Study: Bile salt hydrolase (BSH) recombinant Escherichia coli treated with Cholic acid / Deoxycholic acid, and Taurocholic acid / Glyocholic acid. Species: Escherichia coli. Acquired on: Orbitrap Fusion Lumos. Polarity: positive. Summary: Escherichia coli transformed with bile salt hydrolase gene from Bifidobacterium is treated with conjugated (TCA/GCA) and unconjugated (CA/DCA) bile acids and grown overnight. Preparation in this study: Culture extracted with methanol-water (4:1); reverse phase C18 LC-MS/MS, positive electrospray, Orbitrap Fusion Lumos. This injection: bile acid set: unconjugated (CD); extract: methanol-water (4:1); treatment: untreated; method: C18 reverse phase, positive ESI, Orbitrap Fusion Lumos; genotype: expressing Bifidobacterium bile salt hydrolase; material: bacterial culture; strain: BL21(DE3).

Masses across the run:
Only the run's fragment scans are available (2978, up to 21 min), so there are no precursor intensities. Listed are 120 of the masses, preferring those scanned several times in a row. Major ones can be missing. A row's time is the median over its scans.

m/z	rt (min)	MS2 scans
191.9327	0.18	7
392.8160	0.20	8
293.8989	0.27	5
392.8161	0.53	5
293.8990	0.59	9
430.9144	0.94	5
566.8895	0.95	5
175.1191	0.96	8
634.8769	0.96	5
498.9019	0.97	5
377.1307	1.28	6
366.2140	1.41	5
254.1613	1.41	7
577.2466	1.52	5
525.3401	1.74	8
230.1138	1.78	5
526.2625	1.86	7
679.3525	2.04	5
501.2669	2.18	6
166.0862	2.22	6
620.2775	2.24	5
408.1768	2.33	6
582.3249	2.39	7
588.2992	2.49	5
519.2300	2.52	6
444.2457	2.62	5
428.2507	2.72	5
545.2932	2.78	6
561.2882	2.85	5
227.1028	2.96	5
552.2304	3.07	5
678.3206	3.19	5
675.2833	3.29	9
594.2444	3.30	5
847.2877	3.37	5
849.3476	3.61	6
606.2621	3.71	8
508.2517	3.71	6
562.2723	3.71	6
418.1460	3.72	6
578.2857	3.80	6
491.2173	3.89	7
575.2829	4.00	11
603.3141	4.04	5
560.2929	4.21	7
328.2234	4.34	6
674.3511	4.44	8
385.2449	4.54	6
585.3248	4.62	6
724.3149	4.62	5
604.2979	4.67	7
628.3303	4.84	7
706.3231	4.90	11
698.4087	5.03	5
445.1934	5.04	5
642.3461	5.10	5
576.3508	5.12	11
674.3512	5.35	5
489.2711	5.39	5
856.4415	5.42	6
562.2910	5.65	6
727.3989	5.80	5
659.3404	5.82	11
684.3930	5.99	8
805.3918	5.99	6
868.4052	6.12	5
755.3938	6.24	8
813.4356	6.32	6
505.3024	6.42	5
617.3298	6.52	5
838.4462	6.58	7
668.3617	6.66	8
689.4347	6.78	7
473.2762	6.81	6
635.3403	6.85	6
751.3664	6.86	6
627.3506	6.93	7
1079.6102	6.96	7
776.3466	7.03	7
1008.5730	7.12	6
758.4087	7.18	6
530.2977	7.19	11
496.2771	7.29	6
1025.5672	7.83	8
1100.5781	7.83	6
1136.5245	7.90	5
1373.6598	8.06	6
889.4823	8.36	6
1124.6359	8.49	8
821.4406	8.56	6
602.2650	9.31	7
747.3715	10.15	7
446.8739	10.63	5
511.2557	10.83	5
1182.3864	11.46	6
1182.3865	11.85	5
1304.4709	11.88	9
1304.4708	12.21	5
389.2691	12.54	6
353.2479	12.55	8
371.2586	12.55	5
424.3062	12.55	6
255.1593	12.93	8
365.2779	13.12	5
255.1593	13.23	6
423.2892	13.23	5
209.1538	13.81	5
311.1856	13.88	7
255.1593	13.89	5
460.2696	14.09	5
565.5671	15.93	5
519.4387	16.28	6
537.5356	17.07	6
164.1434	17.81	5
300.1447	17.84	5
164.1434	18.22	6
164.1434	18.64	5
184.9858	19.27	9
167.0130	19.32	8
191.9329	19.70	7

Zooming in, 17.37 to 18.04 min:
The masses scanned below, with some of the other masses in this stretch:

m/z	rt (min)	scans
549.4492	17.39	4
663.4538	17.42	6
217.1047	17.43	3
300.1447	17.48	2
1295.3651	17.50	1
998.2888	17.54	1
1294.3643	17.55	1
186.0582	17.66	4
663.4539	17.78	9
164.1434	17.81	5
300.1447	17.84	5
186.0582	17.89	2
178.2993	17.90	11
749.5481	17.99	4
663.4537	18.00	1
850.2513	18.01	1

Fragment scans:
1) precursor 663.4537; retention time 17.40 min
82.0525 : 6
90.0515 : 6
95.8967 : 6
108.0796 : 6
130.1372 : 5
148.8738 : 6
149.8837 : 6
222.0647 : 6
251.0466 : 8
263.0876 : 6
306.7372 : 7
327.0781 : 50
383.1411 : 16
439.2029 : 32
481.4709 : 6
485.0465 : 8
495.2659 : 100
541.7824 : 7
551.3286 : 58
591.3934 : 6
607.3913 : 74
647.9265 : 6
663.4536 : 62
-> Neutral losses: C4H8 to 607.3913. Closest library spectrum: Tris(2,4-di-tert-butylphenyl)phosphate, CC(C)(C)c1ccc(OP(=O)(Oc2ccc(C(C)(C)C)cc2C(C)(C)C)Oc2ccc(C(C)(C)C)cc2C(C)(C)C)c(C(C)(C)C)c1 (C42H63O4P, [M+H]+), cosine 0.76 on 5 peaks; too weak to name it.

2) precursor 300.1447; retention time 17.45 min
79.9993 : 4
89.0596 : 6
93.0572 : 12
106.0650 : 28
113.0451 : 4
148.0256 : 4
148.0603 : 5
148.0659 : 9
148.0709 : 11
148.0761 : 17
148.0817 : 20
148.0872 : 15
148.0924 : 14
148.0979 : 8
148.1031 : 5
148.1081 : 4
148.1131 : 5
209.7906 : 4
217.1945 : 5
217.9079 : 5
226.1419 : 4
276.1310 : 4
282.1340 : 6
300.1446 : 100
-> Neutral losses: H2O to 282.1340. By mass alone: 148.1081 C5H14N3O2+, 106.0650 C7H8N+, 89.0596 C4H9O2+. Commonly read as 89.0596 (polyethylene glycol unit), though other structures fit.

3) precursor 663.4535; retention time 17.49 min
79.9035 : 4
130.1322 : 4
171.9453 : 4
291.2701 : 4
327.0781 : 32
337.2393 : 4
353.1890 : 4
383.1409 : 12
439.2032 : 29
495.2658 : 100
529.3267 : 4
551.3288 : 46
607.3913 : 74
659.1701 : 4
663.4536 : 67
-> Tentative: Tris(2,4-di-tert-butylphenyl)phosphate (C42H63O4P, [M+H]+), CC(C)(C)c1cc(C(C)(C)C)ccc1OP(=O)(Oc1ccc(C(C)(C)C)cc1C(C)(C)C)Oc1ccc(C(C)(C)C)cc1C(C)(C)C, or a close isomer.
Peak formulas, by exact mass: m/z 383.1409 C22H24O4P+; m/z 439.2032 C26H32O4P+; m/z 495.2658 C30H40O4P+; m/z 551.3288 C34H48O4P+; m/z 607.3913 C38H56O4P+ loss of C4H8; m/z 663.4536 C42H64O4P+ (precursor)

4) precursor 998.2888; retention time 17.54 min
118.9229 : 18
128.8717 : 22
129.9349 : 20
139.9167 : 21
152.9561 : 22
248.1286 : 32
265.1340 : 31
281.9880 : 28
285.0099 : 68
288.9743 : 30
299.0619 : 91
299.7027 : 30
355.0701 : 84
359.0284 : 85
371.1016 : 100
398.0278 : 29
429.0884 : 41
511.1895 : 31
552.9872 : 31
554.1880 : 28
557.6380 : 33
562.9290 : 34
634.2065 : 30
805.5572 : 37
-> Reads as siloxane background ion. This scan alone may not settle the call.

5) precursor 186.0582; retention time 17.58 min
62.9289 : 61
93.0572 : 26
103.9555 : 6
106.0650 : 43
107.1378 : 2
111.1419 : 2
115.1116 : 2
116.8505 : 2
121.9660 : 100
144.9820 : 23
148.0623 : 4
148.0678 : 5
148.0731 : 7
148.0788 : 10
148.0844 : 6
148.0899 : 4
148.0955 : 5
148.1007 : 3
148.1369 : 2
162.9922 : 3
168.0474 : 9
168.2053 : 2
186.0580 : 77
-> Reads as metal adduct ion.

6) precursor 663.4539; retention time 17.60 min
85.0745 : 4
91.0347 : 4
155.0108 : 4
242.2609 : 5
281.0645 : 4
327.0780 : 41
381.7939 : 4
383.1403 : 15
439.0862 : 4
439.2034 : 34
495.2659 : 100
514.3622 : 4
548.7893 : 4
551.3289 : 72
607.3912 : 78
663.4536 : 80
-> Tentative: Tris(2,4-di-tert-butylphenyl)phosphate (C42H63O4P, [M+H]+), CC(C)(C)c1ccc(OP(=O)(Oc2ccc(C(C)(C)C)cc2C(C)(C)C)Oc2ccc(C(C)(C)C)cc2C(C)(C)C)c(C(C)(C)C)c1, or a close isomer.
Peak formulas, by exact mass: m/z 383.1403 C22H24O4P+; m/z 439.2034 C26H32O4P+; m/z 495.2659 C30H40O4P+; m/z 551.3289 C34H48O4P+; m/z 607.3912 C38H56O4P+ loss of C4H8; m/z 663.4536 C42H64O4P+ (precursor)

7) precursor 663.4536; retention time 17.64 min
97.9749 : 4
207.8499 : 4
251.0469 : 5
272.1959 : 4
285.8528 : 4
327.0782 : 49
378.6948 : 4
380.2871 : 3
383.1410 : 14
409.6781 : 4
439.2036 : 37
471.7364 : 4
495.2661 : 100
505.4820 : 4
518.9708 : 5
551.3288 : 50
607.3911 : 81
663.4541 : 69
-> Tentative: Tris(2,4-di-tert-butylphenyl)phosphate (C42H63O4P, [M+H]+), CC(C)(C)c1ccc(OP(=O)(Oc2ccc(C(C)(C)C)cc2C(C)(C)C)Oc2ccc(C(C)(C)C)cc2C(C)(C)C)c(C(C)(C)C)c1, or a close isomer. Compound class: Organic phosphoric acids and derivatives.
Peak formulas, by exact mass: m/z 383.1410 C22H24O4P+; m/z 439.2036 C26H32O4P+; m/z 495.2661 C30H40O4P+; m/z 551.3288 C34H48O4P+; m/z 607.3911 C38H56O4P+ loss of C4H8; m/z 663.4541 C42H64O4P+ (precursor)

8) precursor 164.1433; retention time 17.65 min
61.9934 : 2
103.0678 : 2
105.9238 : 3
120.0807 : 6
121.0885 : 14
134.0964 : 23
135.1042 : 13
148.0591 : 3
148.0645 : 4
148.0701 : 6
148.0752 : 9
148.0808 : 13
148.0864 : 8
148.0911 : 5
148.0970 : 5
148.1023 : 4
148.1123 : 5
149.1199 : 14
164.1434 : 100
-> Ion formula C11H18N+; adduct and structure open.
Peak formulas, by exact mass: m/z 120.0807 C8H10N+ loss of C3H8; m/z 121.0885 C8H11N+•; m/z 134.0964 C9H12N+ loss of C2H6; m/z 135.1042 C9H13N+•; m/z 148.1123 C10H14N+ loss of CH4; m/z 149.1199 C10H15N+•; m/z 164.1434 C11H18N+ (precursor)
Candidates for C11H18N [M]+, with the chance of each: (2-ethylphenyl)-trimethylazanium, CCc1ccccc1[N+](C)(C)C 0.07; diethyl-methyl-phenylazanium, CC[N+](C)(CC)c1ccccc1 0.06; ethyl-dimethyl-(2-methylphenyl)azanium, CC[N+](C)(C)c1ccccc1C 0.04; ethyl-dimethyl-(4-methylphenyl)azanium, CC[N+](C)(C)c1ccc(C)cc1 0.03; not listed 0.80

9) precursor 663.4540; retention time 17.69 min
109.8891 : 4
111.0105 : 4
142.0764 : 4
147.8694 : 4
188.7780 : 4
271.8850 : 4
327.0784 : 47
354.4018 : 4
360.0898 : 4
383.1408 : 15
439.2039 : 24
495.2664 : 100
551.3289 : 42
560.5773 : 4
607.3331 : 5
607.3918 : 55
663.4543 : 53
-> Formula C42H63O4P, ion [M+H]+. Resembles Tris(2,4-di-tert-butylphenyl)phosphate (CC(C)(C)c1ccc(OP(=O)(Oc2ccc(C(C)(C)C)cc2C(C)(C)C)Oc2ccc(C(C)(C)C)cc2C(C)(C)C)c(C(C)(C)C)c1) but not peak for peak; possibly an isomer. Belongs to Organic acids and derivatives / Organic phosphoric acids and derivatives.
Peak formulas, by exact mass: m/z 383.1408 C22H24O4P+; m/z 439.2039 C26H32O4P+; m/z 495.2664 C30H40O4P+; m/z 551.3289 C34H48O4P+; m/z 607.3918 C38H56O4P+ loss of C4H8; m/z 663.4543 C42H64O4P+ (precursor)

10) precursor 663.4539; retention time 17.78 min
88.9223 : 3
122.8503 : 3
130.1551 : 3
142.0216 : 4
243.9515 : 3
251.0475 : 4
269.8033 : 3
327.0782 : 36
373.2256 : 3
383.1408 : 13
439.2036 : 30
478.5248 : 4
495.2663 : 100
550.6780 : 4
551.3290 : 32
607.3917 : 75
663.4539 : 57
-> Tentative: Tris(2,4-di-tert-butylphenyl)phosphate (C42H63O4P, [M+H]+), CC(C)(C)c1ccc(OP(=O)(Oc2ccc(C(C)(C)C)cc2C(C)(C)C)Oc2ccc(C(C)(C)C)cc2C(C)(C)C)c(C(C)(C)C)c1, or a close isomer. Class: Organic acids and derivatives / Organic phosphoric acids and derivatives.
Peak formulas, by exact mass: m/z 383.1408 C22H24O4P+; m/z 439.2036 C26H32O4P+; m/z 495.2663 C30H40O4P+; m/z 551.3290 C34H48O4P+; m/z 607.3917 C38H56O4P+ loss of C4H8; m/z 663.4539 C42H64O4P+ (precursor)

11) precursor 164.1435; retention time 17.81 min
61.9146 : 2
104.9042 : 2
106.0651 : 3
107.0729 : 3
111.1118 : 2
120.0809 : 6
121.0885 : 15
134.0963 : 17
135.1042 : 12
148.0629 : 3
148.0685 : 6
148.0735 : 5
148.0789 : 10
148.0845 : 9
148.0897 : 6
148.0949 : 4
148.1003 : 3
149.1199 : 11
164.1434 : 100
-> Ion formula C11H18N+; adduct and structure open.
Peak formulas, by exact mass: m/z 106.0651 C7H8N+ loss of C4H10; m/z 107.0729 C7H9N+•; m/z 120.0809 C8H10N+ loss of C3H8; m/z 121.0885 C8H11N+•; m/z 134.0963 C9H12N+ loss of C2H6; m/z 135.1042 C9H13N+•; m/z 149.1199 C10H15N+•; m/z 164.1434 C11H18N+ (precursor)
Candidates for C11H18N [M]+, with the chance of each: (2-ethylphenyl)-trimethylazanium, CCc1ccccc1[N+](C)(C)C 0.07; diethyl-methyl-phenylazanium, CC[N+](C)(CC)c1ccccc1 0.06; ethyl-dimethyl-(2-methylphenyl)azanium, CC[N+](C)(C)c1ccccc1C 0.04; ethyl-dimethyl-(4-methylphenyl)azanium, CC[N+](C)(C)c1ccc(C)cc1 0.03; not listed 0.80

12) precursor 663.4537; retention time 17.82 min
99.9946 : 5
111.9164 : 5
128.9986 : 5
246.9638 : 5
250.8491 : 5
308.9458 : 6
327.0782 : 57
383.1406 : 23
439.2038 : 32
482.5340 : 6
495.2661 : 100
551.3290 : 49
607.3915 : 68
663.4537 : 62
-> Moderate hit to Tris(2,4-di-tert-butylphenyl)phosphate, CC(C)(C)c1ccc(OP(=O)(Oc2ccc(C(C)(C)C)cc2C(C)(C)C)Oc2ccc(C(C)(C)C)cc2C(C)(C)C)c(C(C)(C)C)c1; C42H63O4P as [M+H]+. The formula is firmer than the structure.
Peak formulas, by exact mass: m/z 383.1406 C22H24O4P+; m/z 439.2038 C26H32O4P+; m/z 495.2661 C30H40O4P+; m/z 551.3290 C34H48O4P+; m/z 607.3915 C38H56O4P+ loss of C4H8; m/z 663.4537 C42H64O4P+ (precursor)

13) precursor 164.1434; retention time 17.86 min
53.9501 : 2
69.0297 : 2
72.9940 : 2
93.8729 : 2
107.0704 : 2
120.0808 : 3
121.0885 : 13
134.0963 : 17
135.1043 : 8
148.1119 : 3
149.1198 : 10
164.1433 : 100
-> Ion C11H18N+, likely [M+H]+ of C11H17N; structure open. Likely class: Pyridines and derivatives.
Peak formulas, by exact mass: m/z 120.0808 C8H10N+ loss of C3H8; m/z 121.0885 C8H11N+•; m/z 134.0963 C9H12N+ loss of C2H6; m/z 135.1043 C9H13N+•; m/z 148.1119 C10H14N+ loss of CH4; m/z 149.1198 C10H15N+•; m/z 164.1433 C11H18N+ (precursor)

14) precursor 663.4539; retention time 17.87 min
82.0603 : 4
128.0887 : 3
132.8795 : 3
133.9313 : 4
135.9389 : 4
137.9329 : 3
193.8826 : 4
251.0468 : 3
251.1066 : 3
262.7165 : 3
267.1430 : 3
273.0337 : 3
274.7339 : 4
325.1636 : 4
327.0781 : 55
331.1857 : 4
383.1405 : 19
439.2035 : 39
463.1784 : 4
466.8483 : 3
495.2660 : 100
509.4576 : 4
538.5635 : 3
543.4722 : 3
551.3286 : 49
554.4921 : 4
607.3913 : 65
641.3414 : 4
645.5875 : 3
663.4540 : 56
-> Neutral losses: C4H8 to 607.3913. Ranked ion formulas (unconfirmed): C42H64O4P+ 0.55. The first would be C42H63O4P as [M+H]+. Assuming C42H64O4P+: fragment formulas: 607.3913 C38H56O4P+, 551.3286 C34H48O4P+, 495.2660 C30H40O4P+, 439.2035 C26H32O4P+, 383.1405 C22H24O4P+, 327.0781 C18H16O4P+.

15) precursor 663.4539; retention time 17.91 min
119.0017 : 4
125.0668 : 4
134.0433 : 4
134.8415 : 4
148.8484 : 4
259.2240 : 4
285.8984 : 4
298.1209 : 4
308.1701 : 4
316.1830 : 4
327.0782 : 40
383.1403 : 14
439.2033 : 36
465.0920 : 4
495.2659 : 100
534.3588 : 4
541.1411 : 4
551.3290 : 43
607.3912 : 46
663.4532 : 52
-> Likely Tris(2,4-di-tert-butylphenyl)phosphate, CC(C)(C)c1ccc(OP(=O)(Oc2ccc(C(C)(C)C)cc2C(C)(C)C)Oc2ccc(C(C)(C)C)cc2C(C)(C)C)c(C(C)(C)C)c1 (C42H63O4P, [M+H]+). Likely class: Organic phosphoric acids and derivatives.
Peak formulas, by exact mass: m/z 327.0782 C18H16O4P+; m/z 383.1403 C22H24O4P+; m/z 439.2033 C26H32O4P+; m/z 495.2659 C30H40O4P+; m/z 551.3290 C34H48O4P+; m/z 607.3912 C38H56O4P+ loss of C4H8; m/z 663.4532 C42H64O4P+ (precursor)
Candidates for C42H63O4P [M+H]+, with the chance of each: Tris(2,4-di-tert-butylphenyl)phosphate, CC(C)(C)c1ccc(OP(=O)(Oc2ccc(C(C)(C)C)cc2C(C)(C)C)Oc2ccc(C(C)(C)C)cc2C(C)(C)C)c(C(C)(C)C)c1 0.76; tris(3,5-ditert-butylphenyl) phosphate, CC(C)(C)c1cc(OP(=O)(Oc2cc(C(C)(C)C)cc(C(C)(C)C)c2)Oc2cc(C(C)(C)C)cc(C(C)(C)C)c2)cc(C(C)(C)C)c1 0.04; not listed 0.20

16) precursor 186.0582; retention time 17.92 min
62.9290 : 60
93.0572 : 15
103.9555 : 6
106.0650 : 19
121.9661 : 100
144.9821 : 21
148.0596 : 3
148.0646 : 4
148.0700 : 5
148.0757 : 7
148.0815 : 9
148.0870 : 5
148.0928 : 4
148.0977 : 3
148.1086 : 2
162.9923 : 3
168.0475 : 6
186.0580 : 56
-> Reads as metal adduct ion.

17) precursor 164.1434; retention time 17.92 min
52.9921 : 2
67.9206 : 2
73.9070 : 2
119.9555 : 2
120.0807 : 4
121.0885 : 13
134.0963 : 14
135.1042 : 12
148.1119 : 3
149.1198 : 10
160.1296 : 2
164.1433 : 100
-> Ion C11H18N+, likely [M+H]+ of C11H17N; structure open. Likely class: Pyridines and derivatives.
Peak formulas, by exact mass: m/z 120.0807 C8H10N+ loss of C3H8; m/z 121.0885 C8H11N+•; m/z 134.0963 C9H12N+ loss of C2H6; m/z 135.1042 C9H13N+•; m/z 148.1119 C10H14N+ loss of CH4; m/z 149.1198 C10H15N+•; m/z 164.1433 C11H18N+ (precursor)

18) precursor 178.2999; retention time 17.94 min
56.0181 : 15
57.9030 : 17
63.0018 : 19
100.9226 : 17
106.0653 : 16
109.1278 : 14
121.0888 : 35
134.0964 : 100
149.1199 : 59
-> No annotation.

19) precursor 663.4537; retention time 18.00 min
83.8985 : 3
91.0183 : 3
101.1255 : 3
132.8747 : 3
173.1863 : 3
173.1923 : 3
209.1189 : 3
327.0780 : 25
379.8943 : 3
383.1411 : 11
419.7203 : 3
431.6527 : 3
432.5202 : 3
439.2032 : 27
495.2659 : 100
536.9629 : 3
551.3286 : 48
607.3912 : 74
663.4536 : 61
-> [M+H]+ of C42H63O4P. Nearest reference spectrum Tris(2,4-di-tert-butylphenyl)phosphate, CC(C)(C)c1ccc(OP(=O)(Oc2ccc(C(C)(C)C)cc2C(C)(C)C)Oc2ccc(C(C)(C)C)cc2C(C)(C)C)c(C(C)(C)C)c1; the fit is partial, so an isomer is as likely.
Peak formulas, by exact mass: m/z 383.1411 C22H24O4P+; m/z 439.2032 C26H32O4P+; m/z 495.2659 C30H40O4P+; m/z 551.3286 C34H48O4P+; m/z 607.3912 C38H56O4P+ loss of C4H8; m/z 663.4536 C42H64O4P+ (precursor)

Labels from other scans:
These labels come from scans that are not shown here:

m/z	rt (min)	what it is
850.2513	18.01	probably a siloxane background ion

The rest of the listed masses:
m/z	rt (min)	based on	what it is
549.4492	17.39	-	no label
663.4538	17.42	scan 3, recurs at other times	tentatively Tris(2,4-di-tert-butylphenyl)phosphate or an isomer, C42H63O4P [M+H]+, usually a lab contaminant (perhaps background, or a peak's tail)
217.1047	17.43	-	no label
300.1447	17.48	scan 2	no label
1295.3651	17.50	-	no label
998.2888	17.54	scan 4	probably a siloxane background ion
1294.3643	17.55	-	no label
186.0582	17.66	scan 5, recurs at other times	probably a metal adduct ion (perhaps background, or a peak's tail)
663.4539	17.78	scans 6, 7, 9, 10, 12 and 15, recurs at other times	likely Tris(2,4-di-tert-butylphenyl)phosphate, C42H63O4P [M+H]+, usually a lab contaminant (perhaps background, or a peak's tail)
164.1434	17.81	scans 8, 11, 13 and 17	probably C11H17N [M+H]+
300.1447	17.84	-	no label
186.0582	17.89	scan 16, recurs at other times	probably a metal adduct ion (perhaps background, or a peak's tail)
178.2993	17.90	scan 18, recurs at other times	no label (perhaps background, or a peak's tail)
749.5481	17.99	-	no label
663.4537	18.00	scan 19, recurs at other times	tentatively Tris(2,4-di-tert-butylphenyl)phosphate or an isomer, C42H63O4P [M+H]+, usually a lab contaminant (perhaps background, or a peak's tail)